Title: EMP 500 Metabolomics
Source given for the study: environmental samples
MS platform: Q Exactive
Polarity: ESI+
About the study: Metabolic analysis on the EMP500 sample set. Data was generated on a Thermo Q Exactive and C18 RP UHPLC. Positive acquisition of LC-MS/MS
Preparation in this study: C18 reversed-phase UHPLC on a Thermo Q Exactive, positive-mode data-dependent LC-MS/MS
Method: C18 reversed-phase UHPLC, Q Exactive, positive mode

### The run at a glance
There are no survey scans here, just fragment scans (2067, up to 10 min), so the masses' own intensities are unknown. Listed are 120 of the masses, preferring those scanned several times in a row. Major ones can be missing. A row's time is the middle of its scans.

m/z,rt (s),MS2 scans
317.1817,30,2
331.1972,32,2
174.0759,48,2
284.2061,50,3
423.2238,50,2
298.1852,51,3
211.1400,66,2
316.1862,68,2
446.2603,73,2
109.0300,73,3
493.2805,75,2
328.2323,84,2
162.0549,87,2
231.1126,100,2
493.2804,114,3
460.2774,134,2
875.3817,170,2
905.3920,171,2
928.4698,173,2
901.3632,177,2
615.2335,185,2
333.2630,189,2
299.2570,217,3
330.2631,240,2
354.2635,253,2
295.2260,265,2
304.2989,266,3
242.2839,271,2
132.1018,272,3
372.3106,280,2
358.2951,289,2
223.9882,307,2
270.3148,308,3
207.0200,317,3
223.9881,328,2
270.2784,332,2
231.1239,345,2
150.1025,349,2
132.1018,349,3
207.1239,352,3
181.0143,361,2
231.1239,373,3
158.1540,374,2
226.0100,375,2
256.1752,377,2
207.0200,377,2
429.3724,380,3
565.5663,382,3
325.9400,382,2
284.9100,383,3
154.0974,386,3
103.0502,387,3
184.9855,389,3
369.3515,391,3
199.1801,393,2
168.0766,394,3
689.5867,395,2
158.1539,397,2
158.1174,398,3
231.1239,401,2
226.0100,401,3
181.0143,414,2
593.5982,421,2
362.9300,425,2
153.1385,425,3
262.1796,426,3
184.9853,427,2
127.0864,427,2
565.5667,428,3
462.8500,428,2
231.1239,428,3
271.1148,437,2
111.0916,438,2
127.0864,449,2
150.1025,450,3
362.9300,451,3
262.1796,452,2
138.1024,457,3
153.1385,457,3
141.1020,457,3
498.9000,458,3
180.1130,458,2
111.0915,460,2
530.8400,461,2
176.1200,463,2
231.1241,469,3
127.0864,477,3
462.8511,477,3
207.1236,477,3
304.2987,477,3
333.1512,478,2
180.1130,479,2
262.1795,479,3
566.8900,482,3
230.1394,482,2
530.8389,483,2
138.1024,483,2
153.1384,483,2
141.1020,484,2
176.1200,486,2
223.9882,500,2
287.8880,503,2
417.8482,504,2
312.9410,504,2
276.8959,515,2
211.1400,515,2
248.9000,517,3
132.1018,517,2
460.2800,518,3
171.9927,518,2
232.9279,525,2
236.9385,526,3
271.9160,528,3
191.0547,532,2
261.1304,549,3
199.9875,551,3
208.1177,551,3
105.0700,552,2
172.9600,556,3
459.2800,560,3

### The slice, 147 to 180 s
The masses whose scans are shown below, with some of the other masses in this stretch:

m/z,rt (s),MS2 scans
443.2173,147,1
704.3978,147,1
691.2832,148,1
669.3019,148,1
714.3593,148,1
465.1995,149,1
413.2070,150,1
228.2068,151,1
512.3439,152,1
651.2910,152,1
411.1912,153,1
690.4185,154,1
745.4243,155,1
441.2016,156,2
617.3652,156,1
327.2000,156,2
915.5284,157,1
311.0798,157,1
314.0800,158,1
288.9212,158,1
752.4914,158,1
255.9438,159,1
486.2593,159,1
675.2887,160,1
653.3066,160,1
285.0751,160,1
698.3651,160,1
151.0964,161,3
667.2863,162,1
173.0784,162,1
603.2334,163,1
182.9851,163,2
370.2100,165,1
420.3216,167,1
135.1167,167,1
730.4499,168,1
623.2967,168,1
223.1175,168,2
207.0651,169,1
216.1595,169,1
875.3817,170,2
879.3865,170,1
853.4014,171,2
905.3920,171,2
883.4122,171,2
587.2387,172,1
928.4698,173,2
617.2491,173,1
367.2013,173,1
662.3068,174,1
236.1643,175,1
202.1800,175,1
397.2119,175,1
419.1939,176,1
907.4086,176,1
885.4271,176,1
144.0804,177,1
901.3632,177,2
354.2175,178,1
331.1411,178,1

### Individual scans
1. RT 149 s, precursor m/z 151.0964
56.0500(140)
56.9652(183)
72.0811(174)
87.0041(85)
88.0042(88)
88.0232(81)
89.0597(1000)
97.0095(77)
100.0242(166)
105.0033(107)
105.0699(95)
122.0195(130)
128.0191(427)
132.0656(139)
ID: Likely formula C6H14O4 ([M+H]+, ion C6H15O4+). Some main peaks are unassigned, so the spectrum may be mixed.

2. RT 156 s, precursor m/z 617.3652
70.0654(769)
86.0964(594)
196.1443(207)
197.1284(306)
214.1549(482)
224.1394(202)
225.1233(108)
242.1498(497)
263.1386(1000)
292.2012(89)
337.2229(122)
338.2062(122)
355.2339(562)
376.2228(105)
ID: Likely formula C31H48N6O7 ([M+H]+, ion C31H49N6O7+). Confidence 0.93. Likely class: Polypeptides.
Fragment ions:
  70.0654: C4H8N+
  86.0964: C5H12N+
  196.1443: C10H18N3O+
  197.1284: C10H17N2O2+
  214.1549: C10H20N3O2+
  224.1394: C11H18N3O2+
  225.1233: C11H17N2O3+
  242.1498: C11H20N3O3+
  263.1386: C14H19N2O3+
  292.2012: C16H26N3O2+
  355.2339: C17H31N4O4+
  376.2228: C20H30N3O4+

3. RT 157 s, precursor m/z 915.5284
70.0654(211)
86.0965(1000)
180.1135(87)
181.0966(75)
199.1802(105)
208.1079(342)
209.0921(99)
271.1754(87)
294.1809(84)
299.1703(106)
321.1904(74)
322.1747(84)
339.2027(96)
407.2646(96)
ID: Small ions: 86.0965 C5H12N+, 70.0654 C4H8N+. No confident formula. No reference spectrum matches.

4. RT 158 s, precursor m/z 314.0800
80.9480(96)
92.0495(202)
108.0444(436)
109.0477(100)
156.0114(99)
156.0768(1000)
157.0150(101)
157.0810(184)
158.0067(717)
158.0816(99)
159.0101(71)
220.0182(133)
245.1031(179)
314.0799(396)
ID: Small ions: 158.0816 C7H12NO3+, 156.0768 C6H10N3O2+, 108.0444 C6H6NO+, 92.0495 C6H6N+. No confident formula. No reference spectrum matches.

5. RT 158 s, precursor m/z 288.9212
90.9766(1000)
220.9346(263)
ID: Likely inorganic or metal-containing ion. A better scan would help confirm this. Confidence 0.70.

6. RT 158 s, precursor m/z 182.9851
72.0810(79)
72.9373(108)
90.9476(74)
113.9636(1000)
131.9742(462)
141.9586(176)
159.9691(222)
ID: Likely inorganic or metal-containing ion. Confidence 0.80.

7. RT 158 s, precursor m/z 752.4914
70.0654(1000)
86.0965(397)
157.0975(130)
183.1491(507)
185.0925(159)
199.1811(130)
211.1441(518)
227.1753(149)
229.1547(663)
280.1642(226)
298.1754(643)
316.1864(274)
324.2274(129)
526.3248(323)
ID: Likely formula C37H65N7O9 ([M+H]+, ion C37H66N7O9+). Confidence 0.92.
Fragment ions:
  70.0654: C4H8N+
  86.0965: C5H12N+
  157.0975: C7H13N2O2+
  183.1491: C10H19N2O+
  185.0925: C8H13N2O3+
  199.1811: C11H23N2O+
  211.1441: C11H19N2O2+
  227.1753: C12H23N2O2+
  229.1547: C11H21N2O3+
  298.1754: C14H24N3O4+
  324.2274: C17H30N3O3+
  526.3248: C25H44N5O7+

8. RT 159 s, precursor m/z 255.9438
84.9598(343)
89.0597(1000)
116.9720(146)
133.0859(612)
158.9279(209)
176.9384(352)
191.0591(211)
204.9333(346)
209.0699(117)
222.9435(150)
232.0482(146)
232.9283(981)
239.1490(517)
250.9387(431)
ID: Likely inorganic or metal-containing ion. Confidence 0.80.

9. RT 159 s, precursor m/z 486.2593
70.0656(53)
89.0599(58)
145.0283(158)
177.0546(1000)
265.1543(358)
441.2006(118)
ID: Small ions: 89.0599 C4H9O2+, 70.0656 C4H8N+. Formula candidates: C26H36N3O6+, score 0.30. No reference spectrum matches.

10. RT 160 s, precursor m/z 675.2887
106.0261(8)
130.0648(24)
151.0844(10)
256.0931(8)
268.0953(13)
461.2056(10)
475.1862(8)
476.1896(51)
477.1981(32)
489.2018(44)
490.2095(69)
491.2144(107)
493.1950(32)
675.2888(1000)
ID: Small ions: 130.0648 C9H8N+. No confident formula. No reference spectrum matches.

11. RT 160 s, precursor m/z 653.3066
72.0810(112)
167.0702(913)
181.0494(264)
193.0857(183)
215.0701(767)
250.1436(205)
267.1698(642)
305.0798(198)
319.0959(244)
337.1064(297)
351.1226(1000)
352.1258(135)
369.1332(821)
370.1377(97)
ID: Small ions: 72.0810 C4H10N+. No confident formula. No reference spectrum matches.

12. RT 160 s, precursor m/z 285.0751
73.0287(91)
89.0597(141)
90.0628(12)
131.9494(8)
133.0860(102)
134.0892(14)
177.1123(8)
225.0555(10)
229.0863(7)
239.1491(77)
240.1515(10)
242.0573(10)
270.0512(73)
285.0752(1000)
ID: Likely formula C16H12O5 ([M+H]+, ion C16H13O5+).

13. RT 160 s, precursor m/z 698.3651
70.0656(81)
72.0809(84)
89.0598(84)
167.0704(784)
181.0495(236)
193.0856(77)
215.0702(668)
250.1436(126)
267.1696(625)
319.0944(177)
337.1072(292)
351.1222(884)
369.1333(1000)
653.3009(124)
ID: Small ions: 89.0598 C4H9O2+, 72.0809 C4H10N+, 70.0656 C4H8N+. No confident formula. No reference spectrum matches.

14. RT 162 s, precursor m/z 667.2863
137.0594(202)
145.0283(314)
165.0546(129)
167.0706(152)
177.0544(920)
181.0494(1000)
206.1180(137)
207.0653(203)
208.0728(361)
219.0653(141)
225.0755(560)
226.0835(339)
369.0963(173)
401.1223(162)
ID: Tentative composition C35H43N2O11+. A better scan would help confirm this. Confidence 0.61.
Fragment ions:
  137.0594: C8H9O2+
  145.0283: C9H5O2+
  165.0546: C9H9O3+
  167.0706: C9H11O3+
  177.0544: C10H9O3+
  181.0494: C9H9O4+
  206.1180: C12H16NO2+
  207.0653: C11H11O4+
  208.0728: C11H12O4+•
  219.0653: C12H11O4+
  225.0755: C11H13O5+
  226.0835: C11H14O5+•
  369.0963: C20H17O7+
  401.1223: C21H21O8+

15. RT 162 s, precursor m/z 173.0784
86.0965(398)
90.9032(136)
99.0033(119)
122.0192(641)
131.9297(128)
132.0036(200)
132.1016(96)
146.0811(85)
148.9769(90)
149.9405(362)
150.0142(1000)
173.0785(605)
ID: No confident formula. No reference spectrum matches.

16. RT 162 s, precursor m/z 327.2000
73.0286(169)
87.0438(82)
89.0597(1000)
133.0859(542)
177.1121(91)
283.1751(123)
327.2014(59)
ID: Likely heptaethylene glycol, OCCOCCOCCOCCOCCOCCOCCO (C14H30O8, [M+H]+). Confidence 0.74. Likely class: Organooxygen compounds.
Fragment ions:
  73.0286: C3H5O2+
  87.0438: C4H7O2+
  89.0597: C4H9O2+ (piece *CCOCCO)
  133.0859: C6H13O3+ (piece *CCOCCOCCO)
  177.1121: C8H17O4+ (piece *CCOCCOCCOCCO)
  283.1751: C12H27O7+
  327.2014: C14H31O8+ (precursor)
Candidates for C14H30O8 [M+H]+, with the chance of each:
  heptaethylene glycol, OCCOCCOCCOCCOCCOCCOCCO 0.74
  none of these 0.26

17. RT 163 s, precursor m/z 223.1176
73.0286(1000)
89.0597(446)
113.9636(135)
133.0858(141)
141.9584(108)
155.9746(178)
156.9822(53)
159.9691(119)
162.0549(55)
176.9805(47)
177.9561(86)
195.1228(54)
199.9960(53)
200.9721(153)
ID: Tentatively 2-[2-[2-(2-hydroxyethoxy)ethoxy]ethoxy]ethyl formate, O=COCCOCCOCCOCCO (C9H18O6, [M+H]+). Confidence 0.51. Likely class: Carboxylic acids and derivatives.
Fragment ions:
  73.0286: C3H5O2+
  89.0597: C4H9O2+
  133.0858: C6H13O3+
  195.1228: C8H19O5+
Candidates for C9H18O6 [M+H]+, with the chance of each:
  2-[2-[2-(2-hydroxyethoxy)ethoxy]ethoxy]ethyl formate, O=COCCOCCOCCOCCO 0.51
  none of these 0.49

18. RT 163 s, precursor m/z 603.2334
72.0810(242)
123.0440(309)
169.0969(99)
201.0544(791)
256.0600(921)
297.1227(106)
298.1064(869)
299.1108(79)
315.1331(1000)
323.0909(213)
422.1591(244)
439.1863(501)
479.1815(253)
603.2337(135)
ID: Small ions: 123.0440 C7H7O2+, 72.0810 C4H10N+. Formula candidates: C33H35N2O9+, score 0.09. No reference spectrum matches.

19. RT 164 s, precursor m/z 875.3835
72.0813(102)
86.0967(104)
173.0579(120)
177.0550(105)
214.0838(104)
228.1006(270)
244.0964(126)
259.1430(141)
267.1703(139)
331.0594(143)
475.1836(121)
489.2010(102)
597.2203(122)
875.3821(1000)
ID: Small ions: 86.0967 C5H12N+, 72.0813 C4H10N+. No confident formula. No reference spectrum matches.

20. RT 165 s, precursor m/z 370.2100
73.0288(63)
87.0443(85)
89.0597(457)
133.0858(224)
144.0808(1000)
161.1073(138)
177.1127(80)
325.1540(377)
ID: Tentative composition C21H28N3O3+. Confidence 0.72.
Fragment ions:
  73.0288: C3H5O2+
  87.0443: C4H7O2+
  144.0808: C10H10N+
  161.1073: C10H13N2+
  325.1540: C19H21N2O3+
Candidates for C21H24N2O3 [M+NH4]+, with the chance of each:
  O=C(CCCCc1ccc(O)c(O)c1)NCCc1c[nH]c2ccccc12 (in silico) 0.15
  none of these 0.85

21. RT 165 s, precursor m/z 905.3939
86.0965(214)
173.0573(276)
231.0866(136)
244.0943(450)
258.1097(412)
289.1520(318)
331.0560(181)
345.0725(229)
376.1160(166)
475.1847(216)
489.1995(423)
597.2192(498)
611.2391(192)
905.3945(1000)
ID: Small ions: 86.0965 C5H12N+. No confident formula. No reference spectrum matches.

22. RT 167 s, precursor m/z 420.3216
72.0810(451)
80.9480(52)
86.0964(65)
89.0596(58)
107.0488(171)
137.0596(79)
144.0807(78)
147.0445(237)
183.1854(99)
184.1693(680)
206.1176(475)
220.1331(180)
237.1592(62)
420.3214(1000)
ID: Formula candidates: C24H42N3O3+, score 0.63. Top candidate: [M+H]+ of C24H41N3O3. Assuming C24H42N3O3+: fragment formulas: 237.1592 C13H21N2O2+, 220.1331 C13H18NO2+, 206.1176 C12H16NO2+, 184.1693 C11H22NO+, 183.1854 C11H23N2+, 147.0445 C9H7O2+, 144.0807 C10H10N+, 137.0596 C8H9O2+, 107.0488 C7H7O+, 86.0964 C5H12N+, 72.0810 C4H10N+. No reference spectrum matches.

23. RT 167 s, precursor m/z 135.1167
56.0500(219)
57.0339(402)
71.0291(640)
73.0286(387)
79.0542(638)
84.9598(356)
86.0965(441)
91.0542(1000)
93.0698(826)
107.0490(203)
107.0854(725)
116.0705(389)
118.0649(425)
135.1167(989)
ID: Neutral losses: C2H4 to 107.0854, C3H6 to 93.0698, C4H8 to 79.0542. Small ions: 107.0854 C8H11+, 93.0698 C7H9+, 91.0542 C7H7+, 79.0542 C6H7+. No confident formula. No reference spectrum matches.

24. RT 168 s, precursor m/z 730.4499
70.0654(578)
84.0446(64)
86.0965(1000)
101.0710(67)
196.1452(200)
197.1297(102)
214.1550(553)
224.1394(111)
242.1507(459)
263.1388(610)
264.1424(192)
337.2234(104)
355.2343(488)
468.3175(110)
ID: Small ions: 101.0710 C4H9N2O+, 86.0965 C5H12N+, 84.0446 C4H6NO+, 70.0654 C4H8N+. No confident formula. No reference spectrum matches.

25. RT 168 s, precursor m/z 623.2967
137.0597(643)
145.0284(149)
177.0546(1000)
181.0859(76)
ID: Tentative composition C30H49NaO10P+. Another ion of the same compound would help confirm this. Confidence 0.53.
Fragment ions:
  137.0597: C8H9O2+
  145.0284: C9H5O2+
  177.0546: C10H9O3+
  181.0859: C10H13O3+

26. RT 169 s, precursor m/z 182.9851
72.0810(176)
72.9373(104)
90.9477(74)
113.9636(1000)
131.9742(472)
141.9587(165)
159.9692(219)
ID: Likely inorganic or metal-containing ion. Confidence 0.80.

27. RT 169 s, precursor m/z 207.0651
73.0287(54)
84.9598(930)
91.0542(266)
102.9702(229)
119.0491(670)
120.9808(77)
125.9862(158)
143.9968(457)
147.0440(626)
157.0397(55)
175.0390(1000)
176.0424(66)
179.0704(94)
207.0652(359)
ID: [M+H-H2O]+ of C11H12O5; probably Sinapic acid, COc1cc(C=CC(=O)O)cc(OC)c1O or a near isomer. Confidence 0.90.
Fragment ions:
  73.0287: C3H5O2+
  91.0542: C7H7+
  119.0491: C8H7O+
  147.0440: C9H7O2+
  175.0390: C10H7O3+
  179.0704: C10H11O3+
  207.0652: C11H11O4+ (precursor)
Candidates for C11H12O5 [M+H-H2O]+, with the chance of each:
  Sinapic acid, COc1cc(C=CC(=O)O)cc(OC)c1O 0.42
  none of these 0.58

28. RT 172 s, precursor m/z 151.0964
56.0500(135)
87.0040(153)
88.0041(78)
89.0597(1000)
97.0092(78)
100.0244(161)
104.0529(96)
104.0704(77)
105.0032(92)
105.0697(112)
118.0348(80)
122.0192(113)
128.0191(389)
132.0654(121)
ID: Likely formula C6H14O4 ([M+H]+, ion C6H15O4+). Some main peaks are unassigned, so the spectrum may be mixed.

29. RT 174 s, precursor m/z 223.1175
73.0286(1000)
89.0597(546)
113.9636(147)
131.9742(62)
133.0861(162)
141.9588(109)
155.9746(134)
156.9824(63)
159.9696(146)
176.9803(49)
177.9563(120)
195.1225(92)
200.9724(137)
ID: Likely 2-[2-[2-(2-hydroxyethoxy)ethoxy]ethoxy]ethyl formate, O=COCCOCCOCCOCCO (C9H18O6, [M+H]+). A better scan would help confirm this. Confidence 0.73.
Fragment ions:
  73.0286: C3H5O2+
  89.0597: C4H9O2+ (piece *CCOCCO)
  133.0861: C6H13O3+ (piece *CCOCCOCCO)
  195.1225: C8H19O5+
Candidates for C9H18O6 [M+H]+, with the chance of each:
  2-[2-[2-(2-hydroxyethoxy)ethoxy]ethoxy]ethyl formate, O=COCCOCCOCCOCCO 0.73
  none of these 0.27

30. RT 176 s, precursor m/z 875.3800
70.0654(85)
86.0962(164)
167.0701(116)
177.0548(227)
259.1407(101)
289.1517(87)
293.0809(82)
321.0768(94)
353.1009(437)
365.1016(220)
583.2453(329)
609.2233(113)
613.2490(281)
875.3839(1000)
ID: Small ions: 86.0962 C5H12N+, 70.0654 C4H8N+. No confident formula. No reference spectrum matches.

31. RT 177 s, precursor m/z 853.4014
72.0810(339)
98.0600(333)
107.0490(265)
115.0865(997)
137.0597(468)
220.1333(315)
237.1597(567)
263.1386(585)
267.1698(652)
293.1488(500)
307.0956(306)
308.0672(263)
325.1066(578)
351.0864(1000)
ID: Small ions: 115.0865 C5H11N2O+, 72.0810 C4H10N+. No confident formula. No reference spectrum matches.

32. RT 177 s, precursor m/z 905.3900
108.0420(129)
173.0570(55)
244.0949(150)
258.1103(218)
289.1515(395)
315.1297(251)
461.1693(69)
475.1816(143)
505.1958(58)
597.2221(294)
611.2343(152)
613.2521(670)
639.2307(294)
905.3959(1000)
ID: No confident formula. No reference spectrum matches.

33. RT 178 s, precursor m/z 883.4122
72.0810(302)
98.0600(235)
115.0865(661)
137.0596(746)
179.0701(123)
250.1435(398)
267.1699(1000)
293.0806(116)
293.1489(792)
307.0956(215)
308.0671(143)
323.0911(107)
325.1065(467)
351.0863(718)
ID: Tentative composition C48H59N4O12+. Confidence 0.63.
Fragment ions:
  72.0810: C4H10N+
  98.0600: C5H8NO+
  115.0865: C5H11N2O+
  137.0596: C8H9O2+
  179.0701: C10H11O3+
  250.1435: C14H20NO3+
  267.1699: C14H23N2O3+
  293.1489: C15H21N2O4+
  307.0956: C19H15O4+
  308.0671: C16H10N3O4+
  325.1065: C19H17O5+

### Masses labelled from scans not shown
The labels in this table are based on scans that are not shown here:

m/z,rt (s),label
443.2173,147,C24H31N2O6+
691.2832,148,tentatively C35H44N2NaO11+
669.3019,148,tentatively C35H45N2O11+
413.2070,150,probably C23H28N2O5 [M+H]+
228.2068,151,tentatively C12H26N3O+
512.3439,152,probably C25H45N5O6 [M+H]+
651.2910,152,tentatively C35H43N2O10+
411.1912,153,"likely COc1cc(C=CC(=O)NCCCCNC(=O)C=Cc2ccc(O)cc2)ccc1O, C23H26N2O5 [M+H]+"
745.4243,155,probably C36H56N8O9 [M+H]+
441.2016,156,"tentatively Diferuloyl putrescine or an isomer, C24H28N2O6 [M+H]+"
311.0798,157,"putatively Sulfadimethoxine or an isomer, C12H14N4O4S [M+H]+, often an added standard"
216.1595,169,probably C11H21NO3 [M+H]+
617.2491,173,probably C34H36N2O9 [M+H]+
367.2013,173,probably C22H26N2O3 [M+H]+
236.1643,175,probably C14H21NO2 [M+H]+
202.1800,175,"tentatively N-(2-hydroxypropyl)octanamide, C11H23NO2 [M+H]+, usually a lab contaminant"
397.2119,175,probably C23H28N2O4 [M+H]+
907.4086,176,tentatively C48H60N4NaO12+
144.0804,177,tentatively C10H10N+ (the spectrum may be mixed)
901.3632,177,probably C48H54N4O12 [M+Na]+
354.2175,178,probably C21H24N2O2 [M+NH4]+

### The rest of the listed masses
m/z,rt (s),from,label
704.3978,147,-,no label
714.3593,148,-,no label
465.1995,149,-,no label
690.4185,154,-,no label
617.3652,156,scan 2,probably C31H48N6O7 [M+H]+
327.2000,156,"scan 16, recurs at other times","likely heptaethylene glycol, C14H30O8 [M+H]+, usually a lab contaminant (perhaps background, or a peak's tail)"
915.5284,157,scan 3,no label
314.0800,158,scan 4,no label
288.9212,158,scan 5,probably an inorganic or metal-containing ion
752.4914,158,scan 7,probably C37H65N7O9 [M+H]+
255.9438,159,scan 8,probably an inorganic or metal-containing ion
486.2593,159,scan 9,no label
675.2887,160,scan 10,no label
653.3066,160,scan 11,no label
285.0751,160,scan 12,probably C16H12O5 [M+H]+
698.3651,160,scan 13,no label
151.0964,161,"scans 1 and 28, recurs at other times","probably C6H14O4 [M+H]+ (the spectrum may be mixed) (perhaps background, or a peak's tail)"
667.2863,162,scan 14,tentatively C35H43N2O11+
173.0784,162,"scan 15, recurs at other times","no label (perhaps background, or a peak's tail)"
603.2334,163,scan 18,no label
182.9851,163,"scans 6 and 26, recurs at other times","probably an inorganic or metal-containing ion (perhaps background, or a peak's tail)"
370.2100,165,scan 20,tentatively C21H28N3O3+
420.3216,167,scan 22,no label
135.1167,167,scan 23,no label
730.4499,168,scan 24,no label
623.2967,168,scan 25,tentatively C30H49NaO10P+
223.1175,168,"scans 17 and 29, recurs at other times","likely 2-[2-[2-(2-hydroxyethoxy)ethoxy]ethoxy]ethyl formate, C9H18O6 [M+H]+, usually a lab contaminant (perhaps background, or a peak's tail)"
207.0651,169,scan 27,"likely Sinapic acid or an isomer, C11H12O5 [M+H-H2O]+"
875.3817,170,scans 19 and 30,no label
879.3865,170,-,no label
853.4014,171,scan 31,no label
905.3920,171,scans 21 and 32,no label
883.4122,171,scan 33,tentatively C48H59N4O12+
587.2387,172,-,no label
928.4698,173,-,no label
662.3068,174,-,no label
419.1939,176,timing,probably [M+Na]+ of the molecule that gives 397.2119 (C23H28N2O4)
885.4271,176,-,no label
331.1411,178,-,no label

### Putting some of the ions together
- At 175 s, 2 masses probably come from one molecule, C23H28N2O4: 397.2119 [M+H]+ and 419.1939 [M+Na]+.